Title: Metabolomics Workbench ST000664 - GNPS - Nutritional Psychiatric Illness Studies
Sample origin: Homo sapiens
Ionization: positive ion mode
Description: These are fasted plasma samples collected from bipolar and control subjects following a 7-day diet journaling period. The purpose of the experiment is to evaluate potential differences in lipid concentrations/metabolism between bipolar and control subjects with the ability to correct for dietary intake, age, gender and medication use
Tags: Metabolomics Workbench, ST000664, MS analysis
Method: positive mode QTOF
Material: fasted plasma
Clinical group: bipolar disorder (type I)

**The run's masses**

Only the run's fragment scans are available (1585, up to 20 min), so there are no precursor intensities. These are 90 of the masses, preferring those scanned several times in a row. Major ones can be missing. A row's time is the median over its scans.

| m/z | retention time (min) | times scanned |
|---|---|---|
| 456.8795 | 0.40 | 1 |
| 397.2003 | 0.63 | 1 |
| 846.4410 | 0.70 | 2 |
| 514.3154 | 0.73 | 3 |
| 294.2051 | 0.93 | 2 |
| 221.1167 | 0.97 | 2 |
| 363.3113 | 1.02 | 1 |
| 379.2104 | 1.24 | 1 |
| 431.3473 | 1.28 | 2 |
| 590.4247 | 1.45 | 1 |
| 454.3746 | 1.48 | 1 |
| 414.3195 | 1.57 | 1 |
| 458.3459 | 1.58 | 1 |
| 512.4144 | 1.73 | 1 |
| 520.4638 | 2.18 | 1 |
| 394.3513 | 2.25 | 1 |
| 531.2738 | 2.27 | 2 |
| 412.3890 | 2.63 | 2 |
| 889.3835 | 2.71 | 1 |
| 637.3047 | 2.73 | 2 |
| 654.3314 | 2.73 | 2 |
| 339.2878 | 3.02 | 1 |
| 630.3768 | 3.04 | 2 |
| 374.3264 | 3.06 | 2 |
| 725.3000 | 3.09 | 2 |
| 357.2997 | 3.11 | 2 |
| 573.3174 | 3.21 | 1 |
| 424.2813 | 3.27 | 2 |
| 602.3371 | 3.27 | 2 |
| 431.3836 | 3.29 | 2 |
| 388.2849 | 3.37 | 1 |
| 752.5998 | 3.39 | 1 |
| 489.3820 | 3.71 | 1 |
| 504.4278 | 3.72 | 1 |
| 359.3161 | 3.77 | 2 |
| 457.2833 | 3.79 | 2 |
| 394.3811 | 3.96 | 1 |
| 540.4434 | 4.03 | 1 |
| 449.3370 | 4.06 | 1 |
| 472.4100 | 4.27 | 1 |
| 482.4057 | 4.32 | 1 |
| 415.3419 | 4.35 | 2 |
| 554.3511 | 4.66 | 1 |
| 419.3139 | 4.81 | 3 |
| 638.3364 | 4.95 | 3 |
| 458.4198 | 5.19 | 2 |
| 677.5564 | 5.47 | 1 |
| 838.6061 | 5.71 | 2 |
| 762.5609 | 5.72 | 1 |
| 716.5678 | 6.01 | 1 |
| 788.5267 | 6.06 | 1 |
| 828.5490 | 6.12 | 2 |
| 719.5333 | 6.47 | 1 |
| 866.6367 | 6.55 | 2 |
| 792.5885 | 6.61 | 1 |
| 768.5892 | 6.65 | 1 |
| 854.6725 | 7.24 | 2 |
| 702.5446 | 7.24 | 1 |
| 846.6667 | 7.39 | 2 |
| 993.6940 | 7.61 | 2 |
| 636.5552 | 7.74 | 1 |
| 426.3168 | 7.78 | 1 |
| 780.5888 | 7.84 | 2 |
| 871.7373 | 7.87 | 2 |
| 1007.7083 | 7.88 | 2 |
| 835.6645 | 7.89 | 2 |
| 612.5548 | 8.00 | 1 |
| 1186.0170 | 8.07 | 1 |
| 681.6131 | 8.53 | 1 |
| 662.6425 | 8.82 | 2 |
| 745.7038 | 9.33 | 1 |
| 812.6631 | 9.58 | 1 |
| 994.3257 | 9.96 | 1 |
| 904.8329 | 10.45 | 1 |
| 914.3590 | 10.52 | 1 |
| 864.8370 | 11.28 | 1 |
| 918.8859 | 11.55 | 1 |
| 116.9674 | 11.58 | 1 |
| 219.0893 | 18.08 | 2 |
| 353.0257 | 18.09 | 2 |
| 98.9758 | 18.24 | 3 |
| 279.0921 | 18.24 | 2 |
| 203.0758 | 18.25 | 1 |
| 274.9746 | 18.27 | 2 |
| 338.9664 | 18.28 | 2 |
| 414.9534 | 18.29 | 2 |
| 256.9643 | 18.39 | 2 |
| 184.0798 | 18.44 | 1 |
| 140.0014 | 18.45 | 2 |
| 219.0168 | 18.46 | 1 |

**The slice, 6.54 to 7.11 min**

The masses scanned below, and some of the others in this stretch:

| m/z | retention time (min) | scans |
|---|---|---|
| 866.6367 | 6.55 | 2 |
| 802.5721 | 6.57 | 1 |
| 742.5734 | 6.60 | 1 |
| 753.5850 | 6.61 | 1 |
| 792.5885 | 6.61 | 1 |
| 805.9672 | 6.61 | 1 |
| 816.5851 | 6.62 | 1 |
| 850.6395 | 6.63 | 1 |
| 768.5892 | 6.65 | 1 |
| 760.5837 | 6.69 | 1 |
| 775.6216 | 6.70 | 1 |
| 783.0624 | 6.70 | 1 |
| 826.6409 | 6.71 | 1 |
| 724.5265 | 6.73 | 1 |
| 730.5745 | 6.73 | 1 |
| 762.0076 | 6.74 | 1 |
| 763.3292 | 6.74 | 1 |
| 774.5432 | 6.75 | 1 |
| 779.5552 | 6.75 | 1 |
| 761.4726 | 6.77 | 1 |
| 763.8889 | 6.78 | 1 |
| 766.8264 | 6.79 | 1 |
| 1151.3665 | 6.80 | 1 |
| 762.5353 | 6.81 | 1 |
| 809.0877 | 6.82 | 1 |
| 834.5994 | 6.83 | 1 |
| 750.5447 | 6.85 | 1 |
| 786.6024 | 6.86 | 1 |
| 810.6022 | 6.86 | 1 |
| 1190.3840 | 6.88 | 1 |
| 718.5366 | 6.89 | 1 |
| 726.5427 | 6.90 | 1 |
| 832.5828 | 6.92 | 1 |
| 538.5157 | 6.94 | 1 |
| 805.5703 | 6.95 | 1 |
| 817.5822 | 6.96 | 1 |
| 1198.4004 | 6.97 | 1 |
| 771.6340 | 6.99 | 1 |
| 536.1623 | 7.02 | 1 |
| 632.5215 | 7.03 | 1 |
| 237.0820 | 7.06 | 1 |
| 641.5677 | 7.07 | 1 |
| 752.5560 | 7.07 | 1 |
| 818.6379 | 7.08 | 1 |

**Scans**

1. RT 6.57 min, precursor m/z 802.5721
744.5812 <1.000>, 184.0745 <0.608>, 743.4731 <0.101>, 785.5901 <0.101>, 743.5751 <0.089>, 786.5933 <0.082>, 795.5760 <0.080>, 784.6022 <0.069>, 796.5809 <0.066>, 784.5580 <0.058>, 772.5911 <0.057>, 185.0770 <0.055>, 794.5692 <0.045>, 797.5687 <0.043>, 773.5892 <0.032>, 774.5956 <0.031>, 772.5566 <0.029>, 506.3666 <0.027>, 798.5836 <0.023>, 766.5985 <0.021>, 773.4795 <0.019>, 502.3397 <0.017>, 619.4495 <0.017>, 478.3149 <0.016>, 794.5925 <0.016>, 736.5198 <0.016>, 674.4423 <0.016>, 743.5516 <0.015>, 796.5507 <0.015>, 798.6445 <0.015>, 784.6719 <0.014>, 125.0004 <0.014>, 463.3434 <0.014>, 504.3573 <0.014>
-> Ion formula probably C42H81N3O9P+. This ion alone may not settle the call.
Fragment ions: 784.5580 = C42H79N3O8P+ loss of H2O | 184.0745 = C5H15NO4P+

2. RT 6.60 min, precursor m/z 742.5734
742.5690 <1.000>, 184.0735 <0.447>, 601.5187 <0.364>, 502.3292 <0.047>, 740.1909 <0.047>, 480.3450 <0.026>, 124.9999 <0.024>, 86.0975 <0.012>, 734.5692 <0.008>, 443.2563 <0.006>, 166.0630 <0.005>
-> Level 3: PC O-34:3 | C42H80NO7P | [M+H]+. Only the total of carbons and double bonds is known.
Fragment ions: 742.5690 = C42H81NO7P+ (precursor) | 601.5187 = C39H69O4+ | 502.3292 = C26H49NO6P+ | 480.3450 = C24H51NO6P+ | 184.0735 = C5H15NO4P+ | 124.9999 = C2H6O4P+

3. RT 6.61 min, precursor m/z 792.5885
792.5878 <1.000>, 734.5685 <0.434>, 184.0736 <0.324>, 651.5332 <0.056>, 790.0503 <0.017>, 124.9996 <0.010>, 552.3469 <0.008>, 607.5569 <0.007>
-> [M+H]+ of PC O-38:6, C46H82NO7P (rule-based lipid annotation).
Fragment ions: 792.5878 = C46H83NO7P+ (precursor) | 734.5685 = C44H79O6P+• | 184.0736 = C5H15NO4P+

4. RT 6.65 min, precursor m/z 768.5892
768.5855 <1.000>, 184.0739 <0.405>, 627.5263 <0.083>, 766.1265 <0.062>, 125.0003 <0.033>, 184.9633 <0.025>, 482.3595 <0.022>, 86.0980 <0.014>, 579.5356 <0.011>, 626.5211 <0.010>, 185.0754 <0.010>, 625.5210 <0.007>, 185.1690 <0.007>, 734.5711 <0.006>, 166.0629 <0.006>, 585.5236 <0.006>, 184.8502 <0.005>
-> ether phosphatidylcholine; PC O-36:4; C44H82NO7P; [M+H]+.
Fragment ions: 768.5855 = C44H83NO7P+ (precursor) | 482.3595 = C24H53NO6P+ | 184.0739 = C5H15NO4P+ | 125.0003 = C2H6O4P+

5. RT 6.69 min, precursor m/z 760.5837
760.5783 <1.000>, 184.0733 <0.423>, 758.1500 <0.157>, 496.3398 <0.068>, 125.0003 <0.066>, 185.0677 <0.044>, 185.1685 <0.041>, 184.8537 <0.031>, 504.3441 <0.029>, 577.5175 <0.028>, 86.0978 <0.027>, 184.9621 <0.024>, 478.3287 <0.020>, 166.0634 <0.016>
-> Fragments are those of a phosphatidylcholine. Mass fits PC 34:1, C42H82NO8P, as [M+H]+.
Fragment ions: 760.5783 = C42H83NO8P+ (precursor) | 577.5175 = C37H69O4+ | 504.3441 = C26H51NO6P+ | 496.3398 = C24H51NO7P+ | 478.3287 = C24H49NO6P+ | 185.0677 = C8H11NO4+• | 184.0733 = C5H15NO4P+ | 125.0003 = C2H6O4P+ | 86.0978 = C5H12N+

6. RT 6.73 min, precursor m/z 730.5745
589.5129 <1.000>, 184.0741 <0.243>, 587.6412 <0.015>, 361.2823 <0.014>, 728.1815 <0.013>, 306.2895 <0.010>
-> Ion formula probably C41H81NO7P+.
Fragment ions: 184.0741 = C5H15NO4P+

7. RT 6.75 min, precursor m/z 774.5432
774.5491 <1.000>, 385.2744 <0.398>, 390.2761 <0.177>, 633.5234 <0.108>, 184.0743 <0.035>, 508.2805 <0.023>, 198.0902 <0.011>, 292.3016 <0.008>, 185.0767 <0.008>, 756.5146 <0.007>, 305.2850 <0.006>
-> Composition C45H77NO7P+; not identified further.
Fragment ions: 774.5491 = C45H77NO7P+ (precursor) | 508.2805 = C27H43NO6P+ | 390.2761 = C20H41NO4P+ | 184.0743 = C5H15NO4P+

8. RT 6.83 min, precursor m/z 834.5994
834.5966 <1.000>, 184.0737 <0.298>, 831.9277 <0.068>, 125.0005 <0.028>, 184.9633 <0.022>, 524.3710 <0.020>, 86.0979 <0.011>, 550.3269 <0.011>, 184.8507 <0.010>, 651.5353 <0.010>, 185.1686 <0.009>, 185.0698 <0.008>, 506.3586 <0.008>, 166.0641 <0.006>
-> PC 40:6, C48H84NO8P, [M+H]+; phosphatidylcholine by its class-specific fragments.
Fragment ions: 834.5966 = C48H85NO8P+ (precursor) | 524.3710 = C26H55NO7P+ | 184.0737 = C5H15NO4P+ | 125.0005 = C2H6O4P+

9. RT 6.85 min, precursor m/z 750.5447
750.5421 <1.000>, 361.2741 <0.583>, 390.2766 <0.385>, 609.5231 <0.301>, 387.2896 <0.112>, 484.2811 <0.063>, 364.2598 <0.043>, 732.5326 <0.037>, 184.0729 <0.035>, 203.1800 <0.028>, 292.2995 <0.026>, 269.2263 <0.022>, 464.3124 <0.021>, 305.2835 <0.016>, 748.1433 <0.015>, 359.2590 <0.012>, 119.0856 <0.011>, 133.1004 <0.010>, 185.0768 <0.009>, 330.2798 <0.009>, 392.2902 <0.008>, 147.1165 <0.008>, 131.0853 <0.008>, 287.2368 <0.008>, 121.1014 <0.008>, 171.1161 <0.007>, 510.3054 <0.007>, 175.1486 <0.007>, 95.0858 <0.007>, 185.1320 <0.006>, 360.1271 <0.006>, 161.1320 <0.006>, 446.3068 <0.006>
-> Composition C43H77NO7P+; not identified further.
Fragment ions: 750.5421 = C43H77NO7P+ (precursor) | 732.5326 = C43H75NO6P+ loss of H2O | 484.2811 = C25H43NO6P+ | 390.2766 = C20H41NO4P+ | 387.2896 = C25H39O3+ | 364.2598 = C18H39NO4P+ | 361.2741 = C23H37O3+ | 292.2995 = C20H38N+ | 203.1800 = C15H23+ | 184.0729 = C5H15NO4P+

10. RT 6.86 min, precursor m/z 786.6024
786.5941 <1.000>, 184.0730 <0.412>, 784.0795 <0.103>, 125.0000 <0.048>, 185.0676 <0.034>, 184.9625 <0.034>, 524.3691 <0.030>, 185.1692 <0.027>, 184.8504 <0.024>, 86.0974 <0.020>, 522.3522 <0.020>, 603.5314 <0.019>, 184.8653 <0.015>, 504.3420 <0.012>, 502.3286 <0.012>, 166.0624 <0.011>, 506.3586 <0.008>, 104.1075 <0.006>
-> Lipid: PC 36:2 (C44H84NO8P, [M+H]+). Only the total of carbons and double bonds is known.
Fragment ions: 786.5941 = C44H85NO8P+ (precursor) | 524.3691 = C26H55NO7P+ | 184.0730 = C5H15NO4P+ | 125.0000 = C2H6O4P+ | 86.0974 = C5H12N+

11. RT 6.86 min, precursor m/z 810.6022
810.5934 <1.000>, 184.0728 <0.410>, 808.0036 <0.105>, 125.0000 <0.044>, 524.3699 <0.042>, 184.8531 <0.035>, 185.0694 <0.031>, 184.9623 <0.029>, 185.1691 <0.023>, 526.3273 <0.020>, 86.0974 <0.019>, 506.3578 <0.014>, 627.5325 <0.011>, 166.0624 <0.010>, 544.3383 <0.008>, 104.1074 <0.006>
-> Lipid: PC 38:4 (C46H84NO8P, [M+H]+).
Fragment ions: 526.3273 = C28H49NO6P+ | 524.3699 = C26H55NO7P+ | 184.0728 = C5H15NO4P+ | 125.0000 = C2H6O4P+ | 86.0974 = C5H12N+

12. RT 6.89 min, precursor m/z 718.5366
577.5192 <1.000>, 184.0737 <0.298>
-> Composition C39H77NO8P+; not identified further.
Fragment ions: 577.5192 = C37H69O4+ | 184.0737 = C5H15NO4P+

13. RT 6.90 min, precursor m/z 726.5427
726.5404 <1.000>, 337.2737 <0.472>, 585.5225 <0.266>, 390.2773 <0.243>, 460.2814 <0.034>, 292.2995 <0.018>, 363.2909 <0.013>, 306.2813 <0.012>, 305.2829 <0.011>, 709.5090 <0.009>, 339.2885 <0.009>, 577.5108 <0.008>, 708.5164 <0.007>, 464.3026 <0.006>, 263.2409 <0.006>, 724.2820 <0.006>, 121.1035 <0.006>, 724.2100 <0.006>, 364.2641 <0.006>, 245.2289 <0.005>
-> [M+H]+ of PE O-36:4, C41H76NO7P.
Fragment ions: 726.5404 = C41H77NO7P+ (precursor) | 585.5225 = C39H69O3+ | 460.2814 = C23H43NO6P+ | 390.2773 = C20H41NO4P+ | 337.2737 = C21H37O3+

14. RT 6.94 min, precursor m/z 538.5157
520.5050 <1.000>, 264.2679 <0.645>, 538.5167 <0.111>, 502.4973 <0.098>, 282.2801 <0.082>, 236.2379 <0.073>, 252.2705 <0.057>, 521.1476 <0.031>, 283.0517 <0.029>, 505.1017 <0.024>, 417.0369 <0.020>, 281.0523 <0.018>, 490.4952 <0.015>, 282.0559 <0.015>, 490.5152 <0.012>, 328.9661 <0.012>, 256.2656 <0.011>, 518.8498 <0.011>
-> Cer 18:1;O2/16:0, C34H67NO3, [M+H]+; ceramide by its class-specific fragments.
Fragment ions: 538.5167 = C34H68NO3+ (precursor) | 502.4973 = C34H64NO+ loss of 2 H2O | 282.2801 = C18H36NO+ | 264.2679 = C18H34N+ | 252.2705 = C17H34N+ | 236.2379 = C16H30N+

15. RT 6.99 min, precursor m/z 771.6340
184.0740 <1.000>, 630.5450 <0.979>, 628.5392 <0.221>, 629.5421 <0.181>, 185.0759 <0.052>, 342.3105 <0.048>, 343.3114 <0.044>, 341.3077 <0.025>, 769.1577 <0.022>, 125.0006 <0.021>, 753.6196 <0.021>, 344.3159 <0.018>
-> [M+H]+ of SM 39:2;O2, C44H87N2O6P (rule-based lipid annotation).
Fragment ions: 184.0740 = C5H15NO4P+

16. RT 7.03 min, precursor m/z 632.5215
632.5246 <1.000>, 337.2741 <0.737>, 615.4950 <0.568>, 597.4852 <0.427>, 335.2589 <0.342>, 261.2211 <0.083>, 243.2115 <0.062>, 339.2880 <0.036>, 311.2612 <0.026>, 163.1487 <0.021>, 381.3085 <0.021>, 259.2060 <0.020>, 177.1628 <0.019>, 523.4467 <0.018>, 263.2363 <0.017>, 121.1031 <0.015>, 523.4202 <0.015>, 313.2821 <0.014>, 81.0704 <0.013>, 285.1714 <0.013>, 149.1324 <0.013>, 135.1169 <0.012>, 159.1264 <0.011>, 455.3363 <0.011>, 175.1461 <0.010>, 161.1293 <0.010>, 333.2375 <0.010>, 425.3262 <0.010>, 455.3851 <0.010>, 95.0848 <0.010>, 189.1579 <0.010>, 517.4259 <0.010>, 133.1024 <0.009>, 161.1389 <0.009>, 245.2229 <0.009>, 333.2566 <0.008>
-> Fragments are those of a diacylglycerol. Mass fits DG 18:2_18:3, C39H66O5, as [M+NH4]+.
Fragment ions: 632.5246 = C39H70NO5+ (precursor) | 597.4852 = C39H65O4+ loss of H2O + NH3 | 339.2880 = C21H39O3+ | 337.2741 = C21H37O3+ | 335.2589 = C21H35O3+ | 261.2211 = C18H29O+ | 243.2115 = C18H27+

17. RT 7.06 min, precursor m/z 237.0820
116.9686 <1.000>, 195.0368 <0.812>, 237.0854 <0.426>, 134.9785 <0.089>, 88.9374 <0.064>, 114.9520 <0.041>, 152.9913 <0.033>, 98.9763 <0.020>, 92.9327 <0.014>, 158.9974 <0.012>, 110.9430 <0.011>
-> Reads as inorganic or metal-containing ion.

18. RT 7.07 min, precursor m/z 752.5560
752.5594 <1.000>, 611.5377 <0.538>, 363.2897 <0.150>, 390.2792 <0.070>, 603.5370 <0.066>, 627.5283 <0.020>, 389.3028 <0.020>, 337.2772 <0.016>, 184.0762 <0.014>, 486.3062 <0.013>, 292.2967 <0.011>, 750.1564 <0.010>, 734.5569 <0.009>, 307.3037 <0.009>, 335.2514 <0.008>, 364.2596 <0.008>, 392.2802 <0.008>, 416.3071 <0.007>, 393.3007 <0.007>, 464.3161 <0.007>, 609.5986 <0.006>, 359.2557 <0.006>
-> C43H79NO7P+; most likely C43H78NO7P as [M+H]+. No structure assigned.
Fragment ions: 752.5594 = C43H79NO7P+ (precursor) | 611.5377 = C41H71O3+ | 603.5370 = C39H71O4+ | 363.2897 = C23H39O3+

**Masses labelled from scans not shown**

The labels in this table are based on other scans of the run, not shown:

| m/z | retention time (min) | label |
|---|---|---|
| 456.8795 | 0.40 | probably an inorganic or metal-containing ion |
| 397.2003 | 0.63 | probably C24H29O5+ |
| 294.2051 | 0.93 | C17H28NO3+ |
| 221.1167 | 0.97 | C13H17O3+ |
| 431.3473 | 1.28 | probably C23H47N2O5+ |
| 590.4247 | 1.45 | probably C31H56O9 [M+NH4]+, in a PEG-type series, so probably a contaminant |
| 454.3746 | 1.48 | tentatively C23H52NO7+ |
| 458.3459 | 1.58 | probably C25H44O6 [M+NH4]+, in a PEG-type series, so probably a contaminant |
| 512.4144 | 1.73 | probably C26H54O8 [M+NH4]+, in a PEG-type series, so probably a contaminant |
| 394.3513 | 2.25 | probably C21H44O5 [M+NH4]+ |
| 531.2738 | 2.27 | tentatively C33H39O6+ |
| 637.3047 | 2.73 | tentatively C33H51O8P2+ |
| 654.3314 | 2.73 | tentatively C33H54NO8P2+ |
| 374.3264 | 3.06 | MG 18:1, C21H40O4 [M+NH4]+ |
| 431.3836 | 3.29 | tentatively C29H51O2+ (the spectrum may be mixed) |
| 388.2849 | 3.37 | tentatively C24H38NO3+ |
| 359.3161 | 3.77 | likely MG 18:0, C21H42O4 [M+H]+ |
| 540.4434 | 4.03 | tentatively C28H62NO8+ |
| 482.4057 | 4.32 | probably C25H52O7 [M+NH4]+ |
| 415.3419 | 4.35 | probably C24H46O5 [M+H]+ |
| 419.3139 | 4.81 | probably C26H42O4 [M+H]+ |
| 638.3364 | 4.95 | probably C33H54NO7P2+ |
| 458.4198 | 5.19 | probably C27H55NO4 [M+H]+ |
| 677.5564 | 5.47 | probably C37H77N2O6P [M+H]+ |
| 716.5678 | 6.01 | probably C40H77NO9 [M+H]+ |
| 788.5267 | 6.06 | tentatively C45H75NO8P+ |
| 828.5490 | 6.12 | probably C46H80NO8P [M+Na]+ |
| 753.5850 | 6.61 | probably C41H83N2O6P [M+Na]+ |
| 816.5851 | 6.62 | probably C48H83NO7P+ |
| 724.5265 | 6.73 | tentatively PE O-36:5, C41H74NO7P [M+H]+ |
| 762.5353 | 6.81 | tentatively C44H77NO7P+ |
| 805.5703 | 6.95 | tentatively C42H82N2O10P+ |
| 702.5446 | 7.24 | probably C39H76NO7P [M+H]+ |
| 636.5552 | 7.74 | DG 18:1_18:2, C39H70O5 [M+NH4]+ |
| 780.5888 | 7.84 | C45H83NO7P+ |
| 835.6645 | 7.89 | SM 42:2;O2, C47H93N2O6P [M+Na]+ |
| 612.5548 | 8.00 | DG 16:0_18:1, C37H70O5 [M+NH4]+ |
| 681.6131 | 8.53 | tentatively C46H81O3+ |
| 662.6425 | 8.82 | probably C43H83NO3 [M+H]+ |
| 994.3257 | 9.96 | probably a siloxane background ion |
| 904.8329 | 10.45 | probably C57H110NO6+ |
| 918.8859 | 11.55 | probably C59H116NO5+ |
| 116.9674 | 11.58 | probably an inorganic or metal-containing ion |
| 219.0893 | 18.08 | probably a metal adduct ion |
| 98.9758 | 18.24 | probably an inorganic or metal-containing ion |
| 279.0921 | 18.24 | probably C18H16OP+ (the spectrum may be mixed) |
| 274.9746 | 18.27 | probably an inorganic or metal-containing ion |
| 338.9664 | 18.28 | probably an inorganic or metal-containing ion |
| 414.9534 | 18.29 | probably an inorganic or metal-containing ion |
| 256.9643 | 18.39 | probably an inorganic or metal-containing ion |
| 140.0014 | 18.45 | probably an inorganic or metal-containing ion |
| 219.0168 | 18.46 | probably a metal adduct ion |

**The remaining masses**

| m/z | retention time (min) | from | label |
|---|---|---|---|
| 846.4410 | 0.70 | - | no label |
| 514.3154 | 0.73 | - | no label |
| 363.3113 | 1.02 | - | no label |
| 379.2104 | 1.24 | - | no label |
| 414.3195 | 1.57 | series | likely a PEG-type polymer or detergent, one of a series with steps of C2H4O |
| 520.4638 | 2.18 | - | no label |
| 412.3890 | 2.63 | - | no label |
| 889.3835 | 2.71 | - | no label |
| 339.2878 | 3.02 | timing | probably [M+H-H2O]+ of the molecule that gives 374.3264 (MG 18:1) |
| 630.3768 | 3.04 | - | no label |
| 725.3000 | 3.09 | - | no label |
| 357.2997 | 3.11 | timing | probably [M+H]+ of the molecule that gives 374.3264 (MG 18:1) |
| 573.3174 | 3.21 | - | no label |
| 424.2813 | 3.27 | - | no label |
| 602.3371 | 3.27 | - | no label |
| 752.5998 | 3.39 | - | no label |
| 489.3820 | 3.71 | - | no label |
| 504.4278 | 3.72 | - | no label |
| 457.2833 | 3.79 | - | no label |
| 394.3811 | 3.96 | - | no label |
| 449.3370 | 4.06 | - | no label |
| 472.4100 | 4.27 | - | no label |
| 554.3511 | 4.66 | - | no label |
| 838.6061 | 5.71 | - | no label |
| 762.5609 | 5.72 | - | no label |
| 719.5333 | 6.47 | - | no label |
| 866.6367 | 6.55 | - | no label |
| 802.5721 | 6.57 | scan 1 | tentatively C42H81N3O9P+ |
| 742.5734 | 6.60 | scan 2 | PC O-34:3, C42H80NO7P [M+H]+ |
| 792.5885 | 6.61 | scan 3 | PC O-38:6, C46H82NO7P [M+H]+ |
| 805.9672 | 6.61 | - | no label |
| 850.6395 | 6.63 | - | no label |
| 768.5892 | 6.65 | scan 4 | PC O-36:4, C44H82NO7P [M+H]+ |
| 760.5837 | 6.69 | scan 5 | PC 34:1, C42H82NO8P [M+H]+ |
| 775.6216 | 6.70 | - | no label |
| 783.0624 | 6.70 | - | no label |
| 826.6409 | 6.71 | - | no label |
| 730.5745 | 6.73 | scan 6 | tentatively C41H81NO7P+ |
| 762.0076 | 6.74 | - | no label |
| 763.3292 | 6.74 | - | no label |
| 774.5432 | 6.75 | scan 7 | C45H77NO7P+ |
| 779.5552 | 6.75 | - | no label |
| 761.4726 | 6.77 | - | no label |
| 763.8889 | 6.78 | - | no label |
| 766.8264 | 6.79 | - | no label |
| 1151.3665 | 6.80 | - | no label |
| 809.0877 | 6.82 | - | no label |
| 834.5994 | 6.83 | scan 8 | PC 40:6, C48H84NO8P [M+H]+ |
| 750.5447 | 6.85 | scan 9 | C43H77NO7P+ |
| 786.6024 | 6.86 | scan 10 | PC 36:2, C44H84NO8P [M+H]+ |
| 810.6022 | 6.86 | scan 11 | PC 38:4, C46H84NO8P [M+H]+ |
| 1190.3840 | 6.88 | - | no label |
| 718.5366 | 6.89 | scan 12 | C39H77NO8P+ |
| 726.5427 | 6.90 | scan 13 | PE O-36:4, C41H76NO7P [M+H]+ |
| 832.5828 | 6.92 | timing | probably [M+Na]+ of the molecule that gives 810.6022 (PC 38:4) |
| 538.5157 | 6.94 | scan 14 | Cer 18:1;O2/16:0, C34H67NO3 [M+H]+ |
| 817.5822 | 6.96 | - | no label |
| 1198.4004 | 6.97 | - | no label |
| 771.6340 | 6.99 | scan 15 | SM 39:2;O2, C44H87N2O6P [M+H]+ |
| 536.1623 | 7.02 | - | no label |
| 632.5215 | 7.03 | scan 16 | DG 18:2_18:3, C39H66O5 [M+NH4]+ |
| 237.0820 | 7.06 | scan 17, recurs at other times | probably an inorganic or metal-containing ion (perhaps background, or a peak's tail) |
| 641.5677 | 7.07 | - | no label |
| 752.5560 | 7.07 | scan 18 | probably C43H78NO7P [M+H]+ |
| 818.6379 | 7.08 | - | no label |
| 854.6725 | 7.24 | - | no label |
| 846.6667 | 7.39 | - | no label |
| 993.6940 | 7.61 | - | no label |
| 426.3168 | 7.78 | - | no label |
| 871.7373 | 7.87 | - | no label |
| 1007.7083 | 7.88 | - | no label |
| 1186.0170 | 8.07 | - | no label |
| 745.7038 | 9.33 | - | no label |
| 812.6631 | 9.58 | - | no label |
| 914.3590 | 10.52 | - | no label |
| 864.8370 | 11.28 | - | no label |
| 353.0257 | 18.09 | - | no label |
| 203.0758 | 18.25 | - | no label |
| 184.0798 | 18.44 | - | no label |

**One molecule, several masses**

- At 3.06 min, 3 masses probably come from one molecule, MG 18:1 (C21H40O4): 374.3264 [M+NH4]+, 357.2997 [M+H]+ and 339.2878 [M+H-H2O]+.
- At 6.86 min, 2 masses probably come from one molecule, PC 38:4 (C46H84NO8P): 810.6022 [M+H]+ and 832.5828 [M+Na]+.